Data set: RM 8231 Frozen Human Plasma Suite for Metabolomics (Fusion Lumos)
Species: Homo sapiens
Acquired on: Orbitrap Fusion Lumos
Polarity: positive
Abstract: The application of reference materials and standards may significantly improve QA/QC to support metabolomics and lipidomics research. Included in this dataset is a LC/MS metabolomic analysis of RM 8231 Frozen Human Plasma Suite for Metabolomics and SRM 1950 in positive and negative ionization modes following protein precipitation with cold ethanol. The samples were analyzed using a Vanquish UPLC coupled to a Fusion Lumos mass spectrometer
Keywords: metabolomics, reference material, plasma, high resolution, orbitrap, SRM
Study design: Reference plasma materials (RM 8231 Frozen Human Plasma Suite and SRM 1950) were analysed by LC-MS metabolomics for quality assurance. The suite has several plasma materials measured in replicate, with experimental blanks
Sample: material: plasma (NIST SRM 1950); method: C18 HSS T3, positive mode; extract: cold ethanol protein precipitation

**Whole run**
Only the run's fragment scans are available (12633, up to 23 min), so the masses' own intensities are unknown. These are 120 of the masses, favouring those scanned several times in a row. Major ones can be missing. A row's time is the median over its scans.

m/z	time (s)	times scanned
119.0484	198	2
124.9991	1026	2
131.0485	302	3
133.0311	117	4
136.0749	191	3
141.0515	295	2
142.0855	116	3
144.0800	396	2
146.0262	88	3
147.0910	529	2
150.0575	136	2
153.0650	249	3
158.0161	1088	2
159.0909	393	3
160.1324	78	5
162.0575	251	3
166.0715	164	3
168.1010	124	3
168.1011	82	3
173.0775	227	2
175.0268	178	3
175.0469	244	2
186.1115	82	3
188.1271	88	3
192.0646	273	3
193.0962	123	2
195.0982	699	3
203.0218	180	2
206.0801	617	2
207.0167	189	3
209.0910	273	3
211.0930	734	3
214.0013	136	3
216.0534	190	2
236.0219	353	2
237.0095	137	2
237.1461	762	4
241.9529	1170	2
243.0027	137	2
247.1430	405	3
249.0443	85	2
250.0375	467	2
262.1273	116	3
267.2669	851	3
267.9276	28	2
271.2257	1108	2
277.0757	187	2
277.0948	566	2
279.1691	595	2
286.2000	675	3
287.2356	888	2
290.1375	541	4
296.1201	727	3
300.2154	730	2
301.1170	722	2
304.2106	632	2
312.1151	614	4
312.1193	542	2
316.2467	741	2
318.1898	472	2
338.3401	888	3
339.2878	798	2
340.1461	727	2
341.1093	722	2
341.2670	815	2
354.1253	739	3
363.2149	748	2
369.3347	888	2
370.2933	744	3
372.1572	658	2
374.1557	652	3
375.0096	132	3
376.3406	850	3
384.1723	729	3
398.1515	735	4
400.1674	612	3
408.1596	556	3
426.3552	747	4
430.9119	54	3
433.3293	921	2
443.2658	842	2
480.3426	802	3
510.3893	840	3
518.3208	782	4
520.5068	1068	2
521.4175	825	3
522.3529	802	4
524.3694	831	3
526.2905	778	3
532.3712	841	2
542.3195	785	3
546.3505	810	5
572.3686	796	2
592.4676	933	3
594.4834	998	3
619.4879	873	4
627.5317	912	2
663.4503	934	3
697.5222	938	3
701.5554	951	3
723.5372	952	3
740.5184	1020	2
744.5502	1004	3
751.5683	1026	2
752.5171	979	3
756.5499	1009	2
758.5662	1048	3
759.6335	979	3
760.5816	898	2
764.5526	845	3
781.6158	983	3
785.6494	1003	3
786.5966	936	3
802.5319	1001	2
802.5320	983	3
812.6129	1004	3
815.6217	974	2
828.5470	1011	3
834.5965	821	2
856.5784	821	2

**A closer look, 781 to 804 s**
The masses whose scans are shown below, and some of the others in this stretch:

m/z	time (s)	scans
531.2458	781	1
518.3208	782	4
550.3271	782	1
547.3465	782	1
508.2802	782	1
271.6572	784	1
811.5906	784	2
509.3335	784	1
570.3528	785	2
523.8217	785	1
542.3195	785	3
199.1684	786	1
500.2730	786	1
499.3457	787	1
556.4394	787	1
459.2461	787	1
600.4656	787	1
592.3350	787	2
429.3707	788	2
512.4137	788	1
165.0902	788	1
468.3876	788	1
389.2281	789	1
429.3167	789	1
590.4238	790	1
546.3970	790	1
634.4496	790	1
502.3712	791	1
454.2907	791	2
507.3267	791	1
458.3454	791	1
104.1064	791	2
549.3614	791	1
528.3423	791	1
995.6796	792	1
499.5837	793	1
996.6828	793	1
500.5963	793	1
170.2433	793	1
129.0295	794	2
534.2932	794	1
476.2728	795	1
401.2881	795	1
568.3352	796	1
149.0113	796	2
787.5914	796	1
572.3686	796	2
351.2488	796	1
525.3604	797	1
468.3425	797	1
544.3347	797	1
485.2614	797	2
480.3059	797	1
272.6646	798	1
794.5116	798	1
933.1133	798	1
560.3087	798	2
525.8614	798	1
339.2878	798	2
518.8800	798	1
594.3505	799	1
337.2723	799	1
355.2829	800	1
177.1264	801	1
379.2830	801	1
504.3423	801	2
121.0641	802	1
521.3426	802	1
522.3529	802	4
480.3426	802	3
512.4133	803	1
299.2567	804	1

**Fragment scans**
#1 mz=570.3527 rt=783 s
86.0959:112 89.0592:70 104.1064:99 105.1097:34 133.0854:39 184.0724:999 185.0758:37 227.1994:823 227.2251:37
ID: LPC 22:5, C30H52NO7P, [M+H]+; lysophosphatidylcholine by its class-specific fragments.
Fragment ions:
  m/z 86.0959 C5H12N+
  m/z 104.1064 C5H14NO+
  m/z 184.0724 C5H15NO4P+
  m/z 227.1994 C14H27O2+

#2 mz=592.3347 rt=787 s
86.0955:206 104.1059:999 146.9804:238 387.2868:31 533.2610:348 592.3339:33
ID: Comes out with scan 1, and together they fit one molecule, C30H52NO7P, as [M+H]+ there and [M+Na]+ here. A weak lead: LPC 22:5, C30H52NO7P, [M+Na]+. (p = 0.57).
Fragment ions:
  m/z 86.0955 C5H12N+
  m/z 104.1059 C5H14NO+
  m/z 146.9804 C2H5NaO4P+
  m/z 533.2610 C27H43NaO7P+
  m/z 592.3339 precursor

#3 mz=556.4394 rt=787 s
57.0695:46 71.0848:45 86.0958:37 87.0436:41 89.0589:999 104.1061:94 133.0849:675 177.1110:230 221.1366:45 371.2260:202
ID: [M+NH4]+ of C28H58O9; probably Octaethylene glycol monododecyl ether, CCCCCCCCCCCCOCCOCCOCCOCCOCCOCCOCCOCCO or a near isomer. (p = 0.74). Likely class: Organooxygen compounds.
Fragment ions:
  m/z 57.0695 C4H9+
  m/z 71.0848 C5H11+
  m/z 87.0436 C4H7O2+
  m/z 89.0589 C4H9O2+
  m/z 133.0849 C6H13O3+
  m/z 177.1110 C8H17O4+
  m/z 221.1366 C10H21O5+
  m/z 371.2260 C16H35O9+

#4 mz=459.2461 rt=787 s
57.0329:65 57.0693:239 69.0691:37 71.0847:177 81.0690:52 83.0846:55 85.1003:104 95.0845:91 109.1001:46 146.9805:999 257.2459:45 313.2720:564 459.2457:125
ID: Best ion formula, uncertain: C21H41NaO7P+. (p = 0.59). Likely class: Glycerophospholipids. Possibly formed in the source.
Fragment ions:
  m/z 57.0329 C3H5O+
  m/z 57.0693 C4H9+
  m/z 71.0847 C5H11+
  m/z 81.0690 C6H9+
  m/z 83.0846 C6H11+
  m/z 85.1003 C6H13+
  m/z 95.0845 C7H11+
  m/z 109.1001 C8H13+
  m/z 146.9805 C2H5NaO4P+
  m/z 257.2459 C16H33O2+
  m/z 313.2720 C19H37O3+
  m/z 459.2457 precursor

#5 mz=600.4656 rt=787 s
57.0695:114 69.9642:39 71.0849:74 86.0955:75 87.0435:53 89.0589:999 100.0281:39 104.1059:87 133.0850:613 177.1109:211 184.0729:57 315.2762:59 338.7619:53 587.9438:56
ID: [M+NH4]+ of C30H62O10; probably Polidocanol, CCCCCCCCCCCCOCCOCCOCCOCCOCCOCCOCCOCCOCCO or a near isomer. (p = 0.90).
Fragment ions:
  m/z 57.0695 C4H9+
  m/z 71.0849 C5H11+
  m/z 87.0435 C4H7O2+
  m/z 89.0589 C4H9O2+
  m/z 133.0850 C6H13O3+
  m/z 177.1109 C8H17O4+

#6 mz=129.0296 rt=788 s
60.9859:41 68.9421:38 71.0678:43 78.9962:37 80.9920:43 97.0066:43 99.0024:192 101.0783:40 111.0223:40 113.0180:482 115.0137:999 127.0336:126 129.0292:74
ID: Probably not a sample metabolite as such: magnesium adduct ion, MgC6H5N2+. (p = 0.91)

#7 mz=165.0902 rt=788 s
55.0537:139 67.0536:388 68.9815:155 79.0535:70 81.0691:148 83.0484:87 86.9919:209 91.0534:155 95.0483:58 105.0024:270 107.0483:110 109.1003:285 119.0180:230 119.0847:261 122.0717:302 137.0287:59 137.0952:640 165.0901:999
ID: Ion formula C10H13O2+; adduct and structure open. A better scan would help confirm this. (p = 0.95).
Fragment ions:
  m/z 55.0537 C4H7+
  m/z 67.0536 C5H7+
  m/z 79.0535 C6H7+
  m/z 81.0691 C6H9+
  m/z 83.0484 C5H7O+
  m/z 91.0534 C7H7+
  m/z 95.0483 C6H7O+
  m/z 107.0483 C7H7O+
  m/z 109.1003 C8H13+
  m/z 119.0847 C9H11+
  m/z 122.0717 C8H10O+•
  m/z 137.0952 C9H13O+
  m/z 165.0901 precursor

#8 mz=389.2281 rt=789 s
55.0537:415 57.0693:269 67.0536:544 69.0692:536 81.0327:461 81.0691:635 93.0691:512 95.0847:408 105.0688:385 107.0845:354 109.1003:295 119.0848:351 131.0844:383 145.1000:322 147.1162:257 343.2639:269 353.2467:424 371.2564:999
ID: Likely formula C21H34O5 ([M+Na]+, ion C21H34NaO5+). (p = 0.91).
Fragment ions:
  m/z 55.0537 C4H7+
  m/z 57.0693 C4H9+
  m/z 67.0536 C5H7+
  m/z 69.0692 C5H9+
  m/z 81.0327 C5H5O+
  m/z 81.0691 C6H9+
  m/z 93.0691 C7H9+
  m/z 95.0847 C7H11+
  m/z 105.0688 C8H9+
  m/z 107.0845 C8H11+
  m/z 109.1003 C8H13+
  m/z 119.0848 C9H11+
  m/z 131.0844 C10H11+
  m/z 145.1000 C11H13+
  m/z 147.1162 C11H15+

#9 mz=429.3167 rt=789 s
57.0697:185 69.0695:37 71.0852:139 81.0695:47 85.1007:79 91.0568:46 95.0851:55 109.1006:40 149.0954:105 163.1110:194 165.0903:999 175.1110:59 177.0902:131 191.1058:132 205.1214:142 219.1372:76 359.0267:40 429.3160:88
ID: Likely siloxane background ion. A better scan would help confirm this. (p = 0.93)

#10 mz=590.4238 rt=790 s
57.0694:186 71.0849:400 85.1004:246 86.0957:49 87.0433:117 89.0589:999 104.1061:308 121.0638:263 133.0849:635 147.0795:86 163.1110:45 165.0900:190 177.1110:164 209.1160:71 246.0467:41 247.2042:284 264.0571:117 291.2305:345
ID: Ion formula C31H60NO9+; adduct and structure open. (p = 1.00). Likely class: Phenol ethers.
Fragment ions:
  m/z 57.0694 C4H9+
  m/z 71.0849 C5H11+
  m/z 85.1004 C6H13+
  m/z 87.0433 C4H7O2+
  m/z 121.0638 C8H9O+
  m/z 147.0795 C10H11O+
  m/z 163.1110 C11H15O+
  m/z 165.0900 C10H13O2+
  m/z 209.1160 C12H17O3+
  m/z 247.2042 C17H27O+
  m/z 291.2305 C19H31O2+

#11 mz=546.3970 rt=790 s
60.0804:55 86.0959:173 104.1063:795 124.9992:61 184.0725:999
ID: By mass alone: 104.1063 C5H14NO+, 86.0959 C5H12N+, 60.0804 C3H10N+.

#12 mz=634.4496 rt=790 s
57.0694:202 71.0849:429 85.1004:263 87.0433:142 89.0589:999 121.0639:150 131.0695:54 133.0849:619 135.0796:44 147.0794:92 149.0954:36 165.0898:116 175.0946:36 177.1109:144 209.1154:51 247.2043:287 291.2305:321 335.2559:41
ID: Neutral formula C33H60O10 ([M+NH4]+); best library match Nonoxynol-9, SMILES CCCCCCCCCc1ccc(OCCOCCOCCOCCOCCOCCOCCOCCOCCO)cc1. (Benzenoids > Phenol ethers).
Fragment ions:
  m/z 57.0694 C4H9+ (piece *CCCC)
  m/z 71.0849 C5H11+ (piece *CCCCC)
  m/z 85.1004 C6H13+ (piece *CCCCCC)
  m/z 87.0433 C4H7O2+
  m/z 89.0589 C4H9O2+ (piece *CCOCCO)
  m/z 121.0639 C8H9O+
  m/z 131.0695 C6H11O3+
  m/z 133.0849 C6H13O3+ (piece *CCOCCOCCO)
  m/z 135.0796 C9H11O+
  m/z 147.0794 C10H11O+
  m/z 149.0954 C10H13O+
  m/z 165.0898 C10H13O2+
  m/z 175.0946 C8H15O4+
  m/z 177.1109 C8H17O4+ (piece *CCOCCOCCOCCO)
  m/z 209.1154 C12H17O3+
  m/z 247.2043 C17H27O+ (piece *CCOc1ccc(CCCCCCCCC)cc1)
  m/z 291.2305 C19H31O2+ (piece *CCOCCOc1ccc(CCCCCCCCC)cc1)
  m/z 335.2559 C21H35O3+ (piece *CCOCCOCCOc1ccc(CCCCCCCCC)cc1)

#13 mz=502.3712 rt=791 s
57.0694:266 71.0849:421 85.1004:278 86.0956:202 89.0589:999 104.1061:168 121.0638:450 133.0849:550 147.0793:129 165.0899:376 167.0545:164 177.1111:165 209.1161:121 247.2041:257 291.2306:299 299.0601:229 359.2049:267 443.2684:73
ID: Ion formula C27H52NO7+; adduct and structure open. (p = 1.00). Likely class: Benzene and substituted derivatives.
Fragment ions:
  m/z 57.0694 C4H9+
  m/z 71.0849 C5H11+
  m/z 85.1004 C6H13+
  m/z 121.0638 C8H9O+
  m/z 147.0793 C10H11O+
  m/z 165.0899 C10H13O2+
  m/z 167.0545 C5H11O6+
  m/z 209.1161 C12H17O3+
  m/z 247.2041 C17H27O+
  m/z 359.2049 C18H31O7+

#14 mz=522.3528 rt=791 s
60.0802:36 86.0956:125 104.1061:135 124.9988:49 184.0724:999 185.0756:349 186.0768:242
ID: lysophosphatidylcholine; LPC 18:1; C26H52NO7P; [M+H]+.
Fragment ions:
  m/z 86.0956 C5H12N+
  m/z 104.1061 C5H14NO+
  m/z 124.9988 C2H6O4P+
  m/z 184.0724 C5H15NO4P+

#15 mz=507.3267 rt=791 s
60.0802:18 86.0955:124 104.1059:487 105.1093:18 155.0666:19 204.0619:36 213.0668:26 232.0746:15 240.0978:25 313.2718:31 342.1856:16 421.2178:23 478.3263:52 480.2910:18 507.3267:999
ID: Best ion formula, uncertain: C25H49NO7P+. The selected precursor is its M+1 isotope peak. (p = 0.51)

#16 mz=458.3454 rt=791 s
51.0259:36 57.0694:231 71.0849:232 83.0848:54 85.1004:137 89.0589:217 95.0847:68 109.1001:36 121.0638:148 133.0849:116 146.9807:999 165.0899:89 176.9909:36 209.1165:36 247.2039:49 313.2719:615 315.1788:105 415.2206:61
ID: Best ion formula, uncertain: C25H48NO6+. The call may need more than this one scan. (p = 0.58).
Fragment ions:
  m/z 57.0694 C4H9+
  m/z 71.0849 C5H11+
  m/z 83.0848 C6H11+
  m/z 85.1004 C6H13+
  m/z 95.0847 C7H11+
  m/z 121.0638 C8H9O+
  m/z 165.0899 C10H13O2+
  m/z 247.2039 C17H27O+
  m/z 313.2719 C19H37O3+
  m/z 315.1788 C16H27O6+
Chance of each structure for C25H44O6 [M+NH4]+:
  CCCCCCCCCc1ccc(OCCOCCOCCOCCOCCO)cc1: 0.15
  none of these: 0.85

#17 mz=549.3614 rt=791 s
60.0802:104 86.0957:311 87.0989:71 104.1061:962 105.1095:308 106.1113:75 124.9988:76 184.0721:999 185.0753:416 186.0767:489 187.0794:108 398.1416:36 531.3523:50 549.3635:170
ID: Best ion formula, uncertain: C27H54N2O7P+. This ion alone may not settle the call. (p = 0.74).
Fragment ions:
  m/z 60.0802 C3H10N+
  m/z 86.0957 C5H12N+
  m/z 104.1061 C5H14NO+
  m/z 124.9988 C2H6O4P+
  m/z 184.0721 C5H15NO4P+
  m/z 186.0767 C11H10N2O+•
  m/z 531.3523 C27H52N2O6P+
  m/z 549.3635 precursor

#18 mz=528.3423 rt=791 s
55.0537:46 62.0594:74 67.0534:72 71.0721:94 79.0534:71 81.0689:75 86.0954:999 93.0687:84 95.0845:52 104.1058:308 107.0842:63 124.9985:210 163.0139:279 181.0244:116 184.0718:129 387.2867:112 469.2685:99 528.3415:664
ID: Best ion formula, uncertain: C28H51NO6P+. (p = 0.85). Likely class: Glycerophospholipids.
Fragment ions:
  m/z 55.0537 C4H7+
  m/z 62.0594 C2H8NO+
  m/z 67.0534 C5H7+
  m/z 79.0534 C6H7+
  m/z 81.0689 C6H9+
  m/z 86.0954 C5H12N+
  m/z 93.0687 C7H9+
  m/z 95.0845 C7H11+
  m/z 104.1058 C5H14NO+
  m/z 107.0842 C8H11+
  m/z 124.9985 C2H6O4P+
  m/z 163.0139 C5H8O4P+
  m/z 181.0244 C5H10O5P+
  m/z 184.0718 C5H15NO4P+
  m/z 387.2867 C25H39O3+
  m/z 469.2685 C25H42O6P+
  m/z 528.3415 precursor

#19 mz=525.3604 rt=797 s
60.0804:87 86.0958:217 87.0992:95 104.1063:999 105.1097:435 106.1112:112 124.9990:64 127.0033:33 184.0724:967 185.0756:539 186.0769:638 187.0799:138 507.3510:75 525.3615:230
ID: By mass alone: 104.1063 C5H14NO+, 86.0958 C5H12N+, 60.0804 C3H10N+.

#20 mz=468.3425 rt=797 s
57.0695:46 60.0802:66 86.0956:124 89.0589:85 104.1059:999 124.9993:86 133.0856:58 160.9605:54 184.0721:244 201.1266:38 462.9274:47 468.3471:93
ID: Probably LPC O-15:0, C23H50NO6P, as [M+H]+. (p = 0.84).
Fragment ions:
  m/z 57.0695 C4H9+
  m/z 60.0802 C3H10N+
  m/z 86.0956 C5H12N+
  m/z 104.1059 C5H14NO+
  m/z 124.9993 C2H6O4P+
  m/z 184.0721 C5H15NO4P+

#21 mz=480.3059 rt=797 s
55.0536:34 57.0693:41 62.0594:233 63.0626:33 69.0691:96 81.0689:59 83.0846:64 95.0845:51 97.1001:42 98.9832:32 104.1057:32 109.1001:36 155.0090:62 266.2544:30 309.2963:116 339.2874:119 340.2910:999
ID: Ion formula C23H47NO7P+; adduct and structure open.

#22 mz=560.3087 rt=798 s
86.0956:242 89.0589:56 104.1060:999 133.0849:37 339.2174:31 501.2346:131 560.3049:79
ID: Elutes with scan 14, and together they fit one molecule, C26H52NO7P, as [M+H]+ there and [M+K]+ here. Probably LPC 18:1, C26H52NO7P, as [M+K]+. (p = 0.88).
Fragment ions:
  m/z 86.0956 C5H12N+
  m/z 104.1060 C5H14NO+
  m/z 501.2346 C23H43KO7P+
  m/z 560.3049 precursor

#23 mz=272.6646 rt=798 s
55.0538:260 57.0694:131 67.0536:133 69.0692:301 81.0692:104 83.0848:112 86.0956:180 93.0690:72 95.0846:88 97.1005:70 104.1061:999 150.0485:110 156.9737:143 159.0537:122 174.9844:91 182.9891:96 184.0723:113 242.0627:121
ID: By mass alone: 69.0692 C5H9+, 67.0536 C5H7+, 57.0694 C4H9+, 55.0538 C4H7+.

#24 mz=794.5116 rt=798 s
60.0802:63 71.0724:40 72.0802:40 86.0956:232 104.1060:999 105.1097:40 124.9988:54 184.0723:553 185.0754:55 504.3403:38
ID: By mass alone: 104.1060 C5H14NO+, 86.0956 C5H12N+, 60.0802 C3H10N+.

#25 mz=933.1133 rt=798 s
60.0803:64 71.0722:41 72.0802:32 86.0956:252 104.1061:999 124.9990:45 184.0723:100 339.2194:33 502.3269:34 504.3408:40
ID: By mass alone: 104.1061 C5H14NO+, 86.0956 C5H12N+, 60.0803 C3H10N+.

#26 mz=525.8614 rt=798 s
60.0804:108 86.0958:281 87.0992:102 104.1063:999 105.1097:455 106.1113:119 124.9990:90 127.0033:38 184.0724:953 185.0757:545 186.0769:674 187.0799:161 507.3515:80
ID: By mass alone: 104.1063 C5H14NO+, 86.0958 C5H12N+, 60.0804 C3H10N+.

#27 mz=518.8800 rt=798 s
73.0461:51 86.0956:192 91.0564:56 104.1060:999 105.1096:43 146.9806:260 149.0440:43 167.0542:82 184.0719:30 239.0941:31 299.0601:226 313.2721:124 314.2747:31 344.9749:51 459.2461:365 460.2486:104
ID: By mass alone: 104.1060 C5H14NO+, 86.0956 C5H12N+.

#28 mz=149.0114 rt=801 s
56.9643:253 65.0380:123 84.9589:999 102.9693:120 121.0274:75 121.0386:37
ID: Probably not a sample metabolite as such: calcium adduct ion, CaC3H9O4+. A better scan would help confirm this. (p = 0.94)

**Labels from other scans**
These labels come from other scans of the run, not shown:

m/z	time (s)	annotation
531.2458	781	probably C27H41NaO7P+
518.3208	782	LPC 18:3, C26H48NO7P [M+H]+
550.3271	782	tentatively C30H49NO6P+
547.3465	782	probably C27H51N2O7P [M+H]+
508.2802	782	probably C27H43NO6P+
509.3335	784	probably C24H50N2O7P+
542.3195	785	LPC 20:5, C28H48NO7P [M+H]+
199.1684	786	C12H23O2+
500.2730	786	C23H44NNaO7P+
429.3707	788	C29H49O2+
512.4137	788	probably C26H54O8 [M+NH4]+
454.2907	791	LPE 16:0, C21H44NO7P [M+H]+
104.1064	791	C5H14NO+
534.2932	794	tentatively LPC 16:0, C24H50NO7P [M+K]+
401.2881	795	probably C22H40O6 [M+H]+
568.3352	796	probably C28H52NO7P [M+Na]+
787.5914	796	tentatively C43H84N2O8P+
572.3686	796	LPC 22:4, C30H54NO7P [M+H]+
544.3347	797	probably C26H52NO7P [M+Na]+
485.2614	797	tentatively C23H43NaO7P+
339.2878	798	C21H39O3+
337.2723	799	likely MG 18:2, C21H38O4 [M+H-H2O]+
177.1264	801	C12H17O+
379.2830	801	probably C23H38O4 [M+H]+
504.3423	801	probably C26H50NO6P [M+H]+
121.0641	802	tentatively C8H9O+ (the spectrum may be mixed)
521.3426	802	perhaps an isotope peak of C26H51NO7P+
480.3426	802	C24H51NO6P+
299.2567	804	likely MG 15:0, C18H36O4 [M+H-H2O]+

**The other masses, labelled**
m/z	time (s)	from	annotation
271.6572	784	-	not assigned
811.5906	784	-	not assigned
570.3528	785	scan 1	LPC 22:5, C30H52NO7P [M+H]+
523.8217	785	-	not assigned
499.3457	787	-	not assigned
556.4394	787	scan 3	likely Octaethylene glycol monododecyl ether or an isomer, C28H58O9 [M+NH4]+, usually a lab contaminant
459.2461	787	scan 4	tentatively C21H41NaO7P+
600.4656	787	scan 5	likely Polidocanol or an isomer, C30H62O10 [M+NH4]+, usually a lab contaminant
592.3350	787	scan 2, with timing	probably [M+Na]+ of the molecule that gives 570.3528 (LPC 22:5)
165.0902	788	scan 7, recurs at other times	probably C10H13O2+ (perhaps background, or a peak's tail)
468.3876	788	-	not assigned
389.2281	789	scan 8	probably C21H34O5 [M+Na]+
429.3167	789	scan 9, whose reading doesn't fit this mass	not assigned
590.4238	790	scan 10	C31H60NO9+
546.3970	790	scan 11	not assigned
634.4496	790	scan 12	putatively Nonoxynol-9, C33H60O10 [M+NH4]+, usually a lab contaminant
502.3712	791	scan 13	C27H52NO7+
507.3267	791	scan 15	perhaps an isotope peak of C25H49NO7P+
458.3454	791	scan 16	tentatively C25H48NO6+
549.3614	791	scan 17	tentatively C27H54N2O7P+
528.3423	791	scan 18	tentatively C28H51NO6P+
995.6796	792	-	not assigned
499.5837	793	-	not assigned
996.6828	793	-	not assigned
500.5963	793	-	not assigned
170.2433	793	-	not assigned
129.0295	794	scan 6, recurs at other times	probably a magnesium adduct ion (perhaps background, or a peak's tail)
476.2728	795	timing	probably [M+Na]+ of the molecule that gives 454.2907 (LPE 16:0)
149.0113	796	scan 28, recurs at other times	probably a calcium adduct ion (perhaps background, or a peak's tail)
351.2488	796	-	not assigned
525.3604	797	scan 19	not assigned
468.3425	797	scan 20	likely LPC O-15:0, C23H50NO6P [M+H]+
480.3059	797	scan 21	probably C23H47NO7P+
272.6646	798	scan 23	not assigned
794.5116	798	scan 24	not assigned
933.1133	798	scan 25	not assigned
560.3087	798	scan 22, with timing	probably [M+K]+ of the molecule that gives 522.3529 (LPC 18:1)
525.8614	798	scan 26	not assigned
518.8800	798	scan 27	not assigned
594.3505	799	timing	probably [M+Na]+ of the molecule that gives 572.3686 (LPC 22:4)
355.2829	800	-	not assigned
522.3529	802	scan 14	LPC 18:1, C26H52NO7P [M+H]+
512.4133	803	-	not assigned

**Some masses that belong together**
- At 785 s, 2 masses probably come from one molecule, LPC 22:5 (C30H52NO7P): 570.3528 [M+H]+ and 592.3350 [M+Na]+.
- At 791 s, 2 masses probably come from one molecule, LPE 16:0 (C21H44NO7P): 454.2907 [M+H]+ and 476.2728 [M+Na]+.
- At 796 s, 2 masses probably come from one molecule, LPC 22:4 (C30H54NO7P): 572.3686 [M+H]+ and 594.3505 [M+Na]+.
- At 802 s, 2 masses probably come from one molecule, LPC 18:1 (C26H52NO7P): 522.3529 [M+H]+ and 560.3087 [M+K]+.